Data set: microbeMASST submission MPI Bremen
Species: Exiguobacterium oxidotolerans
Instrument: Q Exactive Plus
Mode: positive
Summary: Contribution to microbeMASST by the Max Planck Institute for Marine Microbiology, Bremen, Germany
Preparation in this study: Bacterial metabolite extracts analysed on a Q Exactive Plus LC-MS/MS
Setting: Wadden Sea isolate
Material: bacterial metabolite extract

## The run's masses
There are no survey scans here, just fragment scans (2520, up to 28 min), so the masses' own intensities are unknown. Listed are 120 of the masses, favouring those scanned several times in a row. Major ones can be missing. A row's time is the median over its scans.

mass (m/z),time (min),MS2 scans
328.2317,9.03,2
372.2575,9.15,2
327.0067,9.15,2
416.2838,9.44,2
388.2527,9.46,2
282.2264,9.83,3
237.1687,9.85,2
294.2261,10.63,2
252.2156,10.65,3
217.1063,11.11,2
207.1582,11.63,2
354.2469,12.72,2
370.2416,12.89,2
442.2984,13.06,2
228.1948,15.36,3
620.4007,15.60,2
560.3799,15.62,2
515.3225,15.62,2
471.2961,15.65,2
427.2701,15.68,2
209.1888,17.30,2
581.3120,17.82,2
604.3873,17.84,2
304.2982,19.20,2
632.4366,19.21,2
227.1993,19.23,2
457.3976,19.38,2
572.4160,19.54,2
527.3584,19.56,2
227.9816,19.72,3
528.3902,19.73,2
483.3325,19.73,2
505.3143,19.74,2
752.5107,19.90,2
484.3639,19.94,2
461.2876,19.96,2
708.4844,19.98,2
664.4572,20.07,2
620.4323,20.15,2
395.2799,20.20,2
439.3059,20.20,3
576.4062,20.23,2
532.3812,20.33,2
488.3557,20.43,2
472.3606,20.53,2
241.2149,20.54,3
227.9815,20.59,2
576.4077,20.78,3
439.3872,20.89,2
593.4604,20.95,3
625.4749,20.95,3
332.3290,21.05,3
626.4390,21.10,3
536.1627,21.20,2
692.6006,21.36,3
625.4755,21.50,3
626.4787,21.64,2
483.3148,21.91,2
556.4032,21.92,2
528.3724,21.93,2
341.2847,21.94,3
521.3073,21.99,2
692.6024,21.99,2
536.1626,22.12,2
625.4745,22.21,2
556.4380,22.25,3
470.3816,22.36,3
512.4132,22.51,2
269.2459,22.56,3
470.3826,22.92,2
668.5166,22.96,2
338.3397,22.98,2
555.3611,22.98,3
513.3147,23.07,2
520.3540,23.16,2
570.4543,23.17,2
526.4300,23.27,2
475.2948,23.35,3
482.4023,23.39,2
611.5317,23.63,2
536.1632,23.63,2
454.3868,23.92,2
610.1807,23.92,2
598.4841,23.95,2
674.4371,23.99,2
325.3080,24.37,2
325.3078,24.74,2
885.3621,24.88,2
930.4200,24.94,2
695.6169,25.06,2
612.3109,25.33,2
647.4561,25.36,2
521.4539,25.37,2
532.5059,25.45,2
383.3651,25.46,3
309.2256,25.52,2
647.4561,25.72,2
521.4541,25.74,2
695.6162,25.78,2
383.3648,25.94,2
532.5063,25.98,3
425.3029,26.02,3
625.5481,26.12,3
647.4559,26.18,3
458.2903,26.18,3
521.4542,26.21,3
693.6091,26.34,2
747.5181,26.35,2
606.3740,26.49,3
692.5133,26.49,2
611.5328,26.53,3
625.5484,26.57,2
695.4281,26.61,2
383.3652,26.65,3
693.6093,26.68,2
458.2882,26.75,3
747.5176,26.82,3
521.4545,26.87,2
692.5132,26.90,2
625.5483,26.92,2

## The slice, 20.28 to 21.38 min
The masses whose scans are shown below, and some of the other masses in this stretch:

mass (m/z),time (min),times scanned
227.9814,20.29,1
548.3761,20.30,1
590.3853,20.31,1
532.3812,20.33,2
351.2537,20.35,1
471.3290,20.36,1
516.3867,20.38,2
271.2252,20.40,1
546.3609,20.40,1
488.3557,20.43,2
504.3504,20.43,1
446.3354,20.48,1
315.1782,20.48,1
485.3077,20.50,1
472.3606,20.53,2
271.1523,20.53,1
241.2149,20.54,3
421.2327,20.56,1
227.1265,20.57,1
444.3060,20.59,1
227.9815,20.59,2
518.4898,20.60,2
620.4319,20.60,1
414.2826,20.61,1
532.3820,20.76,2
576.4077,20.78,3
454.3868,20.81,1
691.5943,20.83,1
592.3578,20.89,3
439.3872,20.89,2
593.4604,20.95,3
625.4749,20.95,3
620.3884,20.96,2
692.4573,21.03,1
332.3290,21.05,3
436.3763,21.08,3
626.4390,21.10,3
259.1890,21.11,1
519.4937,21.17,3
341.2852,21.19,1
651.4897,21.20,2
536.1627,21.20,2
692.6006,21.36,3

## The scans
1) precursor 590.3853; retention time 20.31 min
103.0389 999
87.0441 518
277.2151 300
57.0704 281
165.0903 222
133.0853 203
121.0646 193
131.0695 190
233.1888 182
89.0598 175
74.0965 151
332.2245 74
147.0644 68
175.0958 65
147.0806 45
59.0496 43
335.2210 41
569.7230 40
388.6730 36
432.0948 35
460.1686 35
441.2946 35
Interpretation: Likely formula C30H52O10 ([M+NH4]+, ion C30H56NO10+). Likely class: Benzene and substituted derivatives.
Peaks:
  m/z 57.0704 C4H9+
  m/z 59.0496 C3H7O+
  m/z 87.0441 C4H7O2+
  m/z 89.0598 C4H9O2+
  m/z 103.0389 C4H7O3+
  m/z 121.0646 C8H9O+
  m/z 131.0695 C6H11O3+
  m/z 133.0853 C6H13O3+
  m/z 147.0644 C6H11O4+
  m/z 147.0806 C10H11O+
  m/z 165.0903 C10H13O2+
  m/z 175.0958 C8H15O4+
  m/z 233.1888 C16H25O+
  m/z 277.2151 C18H29O2+
Candidates for C30H52O10 [M+NH4]+, with the chance of each:
  CC(C)(C)CC(C)(C)c1ccc(OCCOCCOCCOCCOCCOCCOCCOCC(=O)O)cc1 (in silico) (19%)
  CCCCCCCCc1ccc(OCCOCCOCCOCCOCCOCCOCCOCC(=O)O)cc1 (8%)
  other (73%)

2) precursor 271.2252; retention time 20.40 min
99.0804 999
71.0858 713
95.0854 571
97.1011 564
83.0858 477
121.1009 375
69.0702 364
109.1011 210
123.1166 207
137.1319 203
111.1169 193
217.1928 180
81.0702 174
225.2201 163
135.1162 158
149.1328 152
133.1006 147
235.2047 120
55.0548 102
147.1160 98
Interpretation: Composition C16H31O3+; not identified further.
Peaks:
  m/z 55.0548 C4H7+
  m/z 69.0702 C5H9+
  m/z 71.0858 C5H11+
  m/z 81.0702 C6H9+
  m/z 83.0858 C6H11+
  m/z 95.0854 C7H11+
  m/z 97.1011 C7H13+
  m/z 99.0804 C6H11O+
  m/z 109.1011 C8H13+
  m/z 111.1169 C8H15+
  m/z 121.1009 C9H13+
  m/z 123.1166 C9H15+
  m/z 133.1006 C10H13+
  m/z 135.1162 C10H15+
  m/z 137.1319 C10H17+
  m/z 147.1160 C11H15+
  m/z 149.1328 C11H17+
  m/z 225.2201 C15H29O+
  m/z 235.2047 C16H27O+

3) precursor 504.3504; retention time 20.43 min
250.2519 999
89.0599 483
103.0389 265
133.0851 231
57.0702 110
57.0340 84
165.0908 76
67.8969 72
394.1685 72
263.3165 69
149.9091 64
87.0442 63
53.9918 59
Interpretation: Best ion formula, uncertain: C26H50NO8+.
Peaks:
  m/z 57.0340 C3H5O+
  m/z 57.0702 C4H9+
  m/z 87.0442 C4H7O2+
  m/z 89.0599 C4H9O2+
  m/z 103.0389 C4H7O3+
  m/z 133.0851 C6H13O3+
  m/z 165.0908 C10H13O2+
  m/z 250.2519 C17H32N+

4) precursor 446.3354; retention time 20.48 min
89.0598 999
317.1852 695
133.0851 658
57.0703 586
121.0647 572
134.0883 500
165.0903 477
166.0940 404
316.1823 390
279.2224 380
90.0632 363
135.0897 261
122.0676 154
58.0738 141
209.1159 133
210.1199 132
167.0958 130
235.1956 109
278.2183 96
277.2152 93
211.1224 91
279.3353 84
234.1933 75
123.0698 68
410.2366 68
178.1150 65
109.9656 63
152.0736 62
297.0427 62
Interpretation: Best ion formula, uncertain: C24H46NO6+. What was isolated is the M+2 isotope of that ion.

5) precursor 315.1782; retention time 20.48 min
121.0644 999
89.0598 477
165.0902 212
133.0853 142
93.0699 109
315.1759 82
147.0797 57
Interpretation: Composition C16H27O6+; not identified further. Likely class: Phenol ethers. May be an in-source fragment.
Peaks:
  m/z 89.0598 C4H9O2+
  m/z 93.0699 C7H9+
  m/z 121.0644 C8H9O+
  m/z 133.0853 C6H13O3+
  m/z 147.0797 C10H11O+
  m/z 165.0902 C10H13O2+
  m/z 315.1759 precursor

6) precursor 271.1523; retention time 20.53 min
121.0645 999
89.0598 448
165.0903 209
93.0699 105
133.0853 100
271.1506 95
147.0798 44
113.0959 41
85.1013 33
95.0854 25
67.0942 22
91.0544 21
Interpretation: Composition C14H23O5+; not identified further. Likely class: Phenol ethers. May be an in-source fragment.
Peaks:
  m/z 89.0598 C4H9O2+
  m/z 93.0699 C7H9+
  m/z 113.0959 C7H13O+
  m/z 121.0645 C8H9O+
  m/z 133.0853 C6H13O3+
  m/z 147.0798 C10H11O+
  m/z 165.0903 C10H13O2+
  m/z 271.1506 precursor

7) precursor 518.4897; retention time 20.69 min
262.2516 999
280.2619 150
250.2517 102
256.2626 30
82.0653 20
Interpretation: Composition C34H64NO2+; not identified further.
Peaks:
  m/z 250.2517 C17H32N+
  m/z 262.2516 C18H32N+
  m/z 280.2619 C18H34NO+

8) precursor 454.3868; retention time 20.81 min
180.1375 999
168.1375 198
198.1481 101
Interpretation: Best ion formula, uncertain: C27H52NO4+.
Peaks:
  m/z 168.1375 C10H18NO+
  m/z 180.1375 C11H18NO+
  m/z 198.1481 C11H20NO2+

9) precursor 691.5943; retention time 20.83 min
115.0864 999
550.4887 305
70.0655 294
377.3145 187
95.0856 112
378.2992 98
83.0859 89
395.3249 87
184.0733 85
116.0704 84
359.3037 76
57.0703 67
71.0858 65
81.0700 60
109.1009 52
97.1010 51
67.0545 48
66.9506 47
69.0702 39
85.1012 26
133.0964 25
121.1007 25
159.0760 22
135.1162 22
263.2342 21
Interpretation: Tentatively CCCCCC=CCC=CCCCCCCCCCC(=O)OC(CCCCCCCC)CCCCCCCC(=O)NC(CCCN)C(=O)O or a related isomer (C42H78N2O5, [M+H]+).
Peaks:
  m/z 57.0703 C4H9+
  m/z 67.0545 C5H7+
  m/z 70.0655 C4H8N+
  m/z 71.0858 C5H11+
  m/z 81.0700 C6H9+
  m/z 83.0859 C6H11+
  m/z 95.0856 C7H11+
  m/z 97.1010 C7H13+
  m/z 109.1009 C8H13+
  m/z 115.0864 C5H11N2O+
  m/z 116.0704 C5H10NO2+
  m/z 359.3037 C23H39N2O+
  m/z 377.3145 C23H41N2O2+
  m/z 378.2992 C23H40NO3+
  m/z 395.3249 C23H43N2O3+

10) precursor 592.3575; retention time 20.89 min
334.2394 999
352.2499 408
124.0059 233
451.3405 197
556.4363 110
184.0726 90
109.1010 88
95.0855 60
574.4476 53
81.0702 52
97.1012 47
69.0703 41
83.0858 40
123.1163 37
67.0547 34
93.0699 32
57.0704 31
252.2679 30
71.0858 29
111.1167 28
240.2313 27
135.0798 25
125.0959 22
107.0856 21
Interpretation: Composition C29H55NO9P+; not identified further. A better scan would help confirm this.

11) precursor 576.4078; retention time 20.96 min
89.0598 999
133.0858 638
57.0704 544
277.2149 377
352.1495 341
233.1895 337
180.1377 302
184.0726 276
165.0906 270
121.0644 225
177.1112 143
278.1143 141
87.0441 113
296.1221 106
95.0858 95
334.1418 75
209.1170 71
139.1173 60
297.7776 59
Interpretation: Composition C30H58NO9+; not identified further. Likely class: Benzene and substituted derivatives.
Peaks:
  m/z 57.0704 C4H9+
  m/z 87.0441 C4H7O2+
  m/z 89.0598 C4H9O2+
  m/z 95.0858 C7H11+
  m/z 121.0644 C8H9O+
  m/z 133.0858 C6H13O3+
  m/z 165.0906 C10H13O2+
  m/z 177.1112 C8H17O4+
  m/z 180.1377 C11H18NO+
  m/z 209.1170 C12H17O3+
  m/z 233.1895 C16H25O+
  m/z 277.2149 C18H29O2+
  m/z 278.1143 C15H18O5+•

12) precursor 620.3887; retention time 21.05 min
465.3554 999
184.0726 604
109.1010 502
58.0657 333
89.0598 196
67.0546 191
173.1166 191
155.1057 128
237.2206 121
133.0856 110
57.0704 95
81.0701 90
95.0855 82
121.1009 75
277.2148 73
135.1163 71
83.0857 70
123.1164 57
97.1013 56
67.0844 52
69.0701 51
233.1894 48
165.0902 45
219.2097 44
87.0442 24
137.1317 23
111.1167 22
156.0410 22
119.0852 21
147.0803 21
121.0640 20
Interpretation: Likely formula C31H58NO9P ([M+H]+, ion C31H59NO9P+). Likely class: Glycerophospholipids.
Peaks:
  m/z 57.0704 C4H9+
  m/z 58.0657 C3H8N+
  m/z 67.0546 C5H7+
  m/z 69.0701 C5H9+
  m/z 81.0701 C6H9+
  m/z 83.0857 C6H11+
  m/z 95.0855 C7H11+
  m/z 97.1013 C7H13+
  m/z 109.1010 C8H13+
  m/z 121.1009 C9H13+
  m/z 123.1164 C9H15+
  m/z 135.1163 C10H15+
  m/z 155.1057 C9H15O2+
  m/z 165.0902 C10H13O2+
  m/z 173.1166 C9H17O3+
  m/z 184.0726 C5H15NO4P+
  m/z 219.2097 C16H27+
  m/z 233.1894 C16H25O+
  m/z 237.2206 C16H29O+
  m/z 277.2148 C18H29O2+
  m/z 465.3554 C28H49O5+
Candidates for C31H58NO9P [M+H]+, with the chance of each:
  CCCCCCC=CCCCCCCCC(=O)OCC(COP(=O)(O)OCCNC)OC(=O)CCCCCCCC=O (in silico) (18%)
  other (82%)

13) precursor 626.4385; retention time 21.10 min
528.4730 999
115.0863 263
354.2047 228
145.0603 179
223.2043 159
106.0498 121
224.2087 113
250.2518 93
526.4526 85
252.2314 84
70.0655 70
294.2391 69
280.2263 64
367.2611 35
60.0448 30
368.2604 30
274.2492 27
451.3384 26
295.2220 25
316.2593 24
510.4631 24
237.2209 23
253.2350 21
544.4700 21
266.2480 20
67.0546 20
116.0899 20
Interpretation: Likely formula C33H65NO6S ([M+Na]+, ion C33H65NNaO6S+). Likely class: Fatty Acyls. A better scan would help confirm this.
Peaks:
  m/z 70.0655 C4H8N+
  m/z 106.0498 C3H8NO3+
  m/z 223.2043 C15H27O+
  m/z 250.2518 C17H32N+
  m/z 252.2314 C16H30NO+
  m/z 280.2263 C17H30NO2+
  m/z 294.2391 C16H33NNaO2+
  m/z 528.4730 C33H63NNaO2+
Candidates for C33H65NO6S [M+Na]+, with the chance of each:
  CC(C)CCCCCCCCCC=CC(O)C(CS(=O)(=O)O)NC(=O)C(O)CCCCCCCCCCCC(C)C (in silico) (14%)
  CCCCCCCCCCCCC=CC(O)C(CS(=O)(=O)O)NC(=O)C(O)CCCCCCCCCCCCCC (3%)
  other (83%)

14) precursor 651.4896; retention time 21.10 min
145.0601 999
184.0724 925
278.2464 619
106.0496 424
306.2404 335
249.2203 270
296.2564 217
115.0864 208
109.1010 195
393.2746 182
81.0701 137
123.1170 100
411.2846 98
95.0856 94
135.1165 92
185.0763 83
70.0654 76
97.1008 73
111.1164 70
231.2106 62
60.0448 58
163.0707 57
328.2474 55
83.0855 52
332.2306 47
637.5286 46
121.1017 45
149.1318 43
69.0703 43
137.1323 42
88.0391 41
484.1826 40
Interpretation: Small ions: 145.0601 C5H9N2O3+, 135.1165 C10H15+, 123.1170 C9H15+, 115.0864 C5H11N2O+, 111.1164 C8H15+, 109.1010 C8H13+, 106.0496 C3H8NO3+, 97.1008 C7H13+, 95.0856 C7H11+, 83.0855 C6H11+, 81.0701 C6H9+, 70.0654 C4H8N+, 60.0448 C2H6NO+.

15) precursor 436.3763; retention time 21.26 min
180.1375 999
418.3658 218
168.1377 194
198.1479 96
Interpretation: Likely the lipid Cer 27:3;O2 (C27H49NO3, [M+H]+).
Peaks:
  m/z 168.1377 C10H18NO+
  m/z 180.1375 C11H18NO+
  m/z 198.1479 C11H20NO2+
  m/z 418.3658 C27H48NO2+

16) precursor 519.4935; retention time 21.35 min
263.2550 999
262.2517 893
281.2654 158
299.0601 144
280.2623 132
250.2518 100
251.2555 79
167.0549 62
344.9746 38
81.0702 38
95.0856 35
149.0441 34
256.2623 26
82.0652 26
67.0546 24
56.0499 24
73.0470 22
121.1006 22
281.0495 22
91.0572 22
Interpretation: Composition C34H64NO2+; not identified further. What was isolated is the M+1 isotope of that ion.

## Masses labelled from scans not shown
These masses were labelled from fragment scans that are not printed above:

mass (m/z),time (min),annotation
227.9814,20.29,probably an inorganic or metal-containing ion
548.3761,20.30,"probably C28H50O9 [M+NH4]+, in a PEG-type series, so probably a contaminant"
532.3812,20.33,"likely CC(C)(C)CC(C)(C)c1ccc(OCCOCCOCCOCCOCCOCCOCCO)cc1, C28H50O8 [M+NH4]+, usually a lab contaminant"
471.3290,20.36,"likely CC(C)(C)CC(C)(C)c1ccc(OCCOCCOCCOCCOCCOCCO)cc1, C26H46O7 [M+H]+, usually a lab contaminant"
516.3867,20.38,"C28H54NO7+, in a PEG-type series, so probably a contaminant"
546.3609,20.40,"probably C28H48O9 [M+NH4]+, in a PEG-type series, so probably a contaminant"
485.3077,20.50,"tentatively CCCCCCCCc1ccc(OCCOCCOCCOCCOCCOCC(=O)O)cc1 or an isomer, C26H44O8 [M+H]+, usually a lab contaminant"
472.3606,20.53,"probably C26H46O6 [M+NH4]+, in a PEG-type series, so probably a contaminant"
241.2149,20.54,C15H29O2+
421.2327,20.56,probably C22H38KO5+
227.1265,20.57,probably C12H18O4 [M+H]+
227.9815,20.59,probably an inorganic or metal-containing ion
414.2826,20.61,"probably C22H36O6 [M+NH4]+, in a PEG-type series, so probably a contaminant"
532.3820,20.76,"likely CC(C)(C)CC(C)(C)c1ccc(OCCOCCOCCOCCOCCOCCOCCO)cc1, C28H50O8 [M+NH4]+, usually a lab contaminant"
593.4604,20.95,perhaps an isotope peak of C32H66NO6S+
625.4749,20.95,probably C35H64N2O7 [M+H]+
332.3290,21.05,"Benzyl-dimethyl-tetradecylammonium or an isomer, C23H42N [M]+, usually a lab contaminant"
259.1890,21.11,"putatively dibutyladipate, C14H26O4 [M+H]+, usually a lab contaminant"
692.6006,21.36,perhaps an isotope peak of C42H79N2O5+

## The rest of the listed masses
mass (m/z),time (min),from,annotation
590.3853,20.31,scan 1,"probably C30H52O10 [M+NH4]+, in a PEG-type series, so probably a contaminant"
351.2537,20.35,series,"likely a PEG-type polymer or detergent, in a series with steps of C2H4O"
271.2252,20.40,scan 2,C16H31O3+
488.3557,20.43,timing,"probably [M+NH4]+ of the molecule that gives 471.3290 (C26H46O7), usually a lab contaminant"
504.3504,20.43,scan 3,"tentatively C26H50NO8+, in a PEG-type series, so probably a contaminant"
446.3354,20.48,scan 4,perhaps an isotope peak of C24H46NO6+
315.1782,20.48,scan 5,C16H27O6+
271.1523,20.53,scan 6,C14H23O5+
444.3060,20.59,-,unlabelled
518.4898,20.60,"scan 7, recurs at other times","C34H64NO2+ (perhaps background, or a peak's tail)"
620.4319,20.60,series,"likely a PEG-type polymer or detergent, in a series with steps of C2H4O"
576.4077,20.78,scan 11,"C30H58NO9+, in a PEG-type series, so probably a contaminant"
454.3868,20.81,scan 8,tentatively C27H52NO4+
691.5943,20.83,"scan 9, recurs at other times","tentatively CCCCCC=CCC=CCCCCCCCCCC(=O)OC(CCCCCCCC)CCCCCCCC(=O)NC(CCCN)C(=O)O or an isomer, C42H78N2O5 [M+H]+ (perhaps background, or a peak's tail)"
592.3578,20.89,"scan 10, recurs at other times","probably C29H55NO9P+ (perhaps background, or a peak's tail)"
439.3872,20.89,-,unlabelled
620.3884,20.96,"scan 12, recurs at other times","probably C31H58NO9P [M+H]+ (perhaps background, or a peak's tail)"
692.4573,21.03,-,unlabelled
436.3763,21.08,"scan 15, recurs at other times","likely Cer 27:3;O2, C27H49NO3 [M+H]+ (perhaps background, or a peak's tail)"
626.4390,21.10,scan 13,probably C33H65NO6S [M+Na]+
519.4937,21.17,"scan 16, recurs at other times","perhaps an isotope peak of C34H64NO2+ (perhaps background, or a peak's tail)"
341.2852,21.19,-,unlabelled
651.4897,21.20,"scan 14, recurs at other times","unlabelled (perhaps background, or a peak's tail)"
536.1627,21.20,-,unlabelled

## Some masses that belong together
- At 20.36 min, 2 masses probably come from one molecule, likely CC(C)(C)CC(C)(C)c1ccc(OCCOCCOCCOCCOCCOCCO)cc1 (C26H46O7), usually a lab contaminant: 471.3290 [M+H]+ and 488.3557 [M+NH4]+.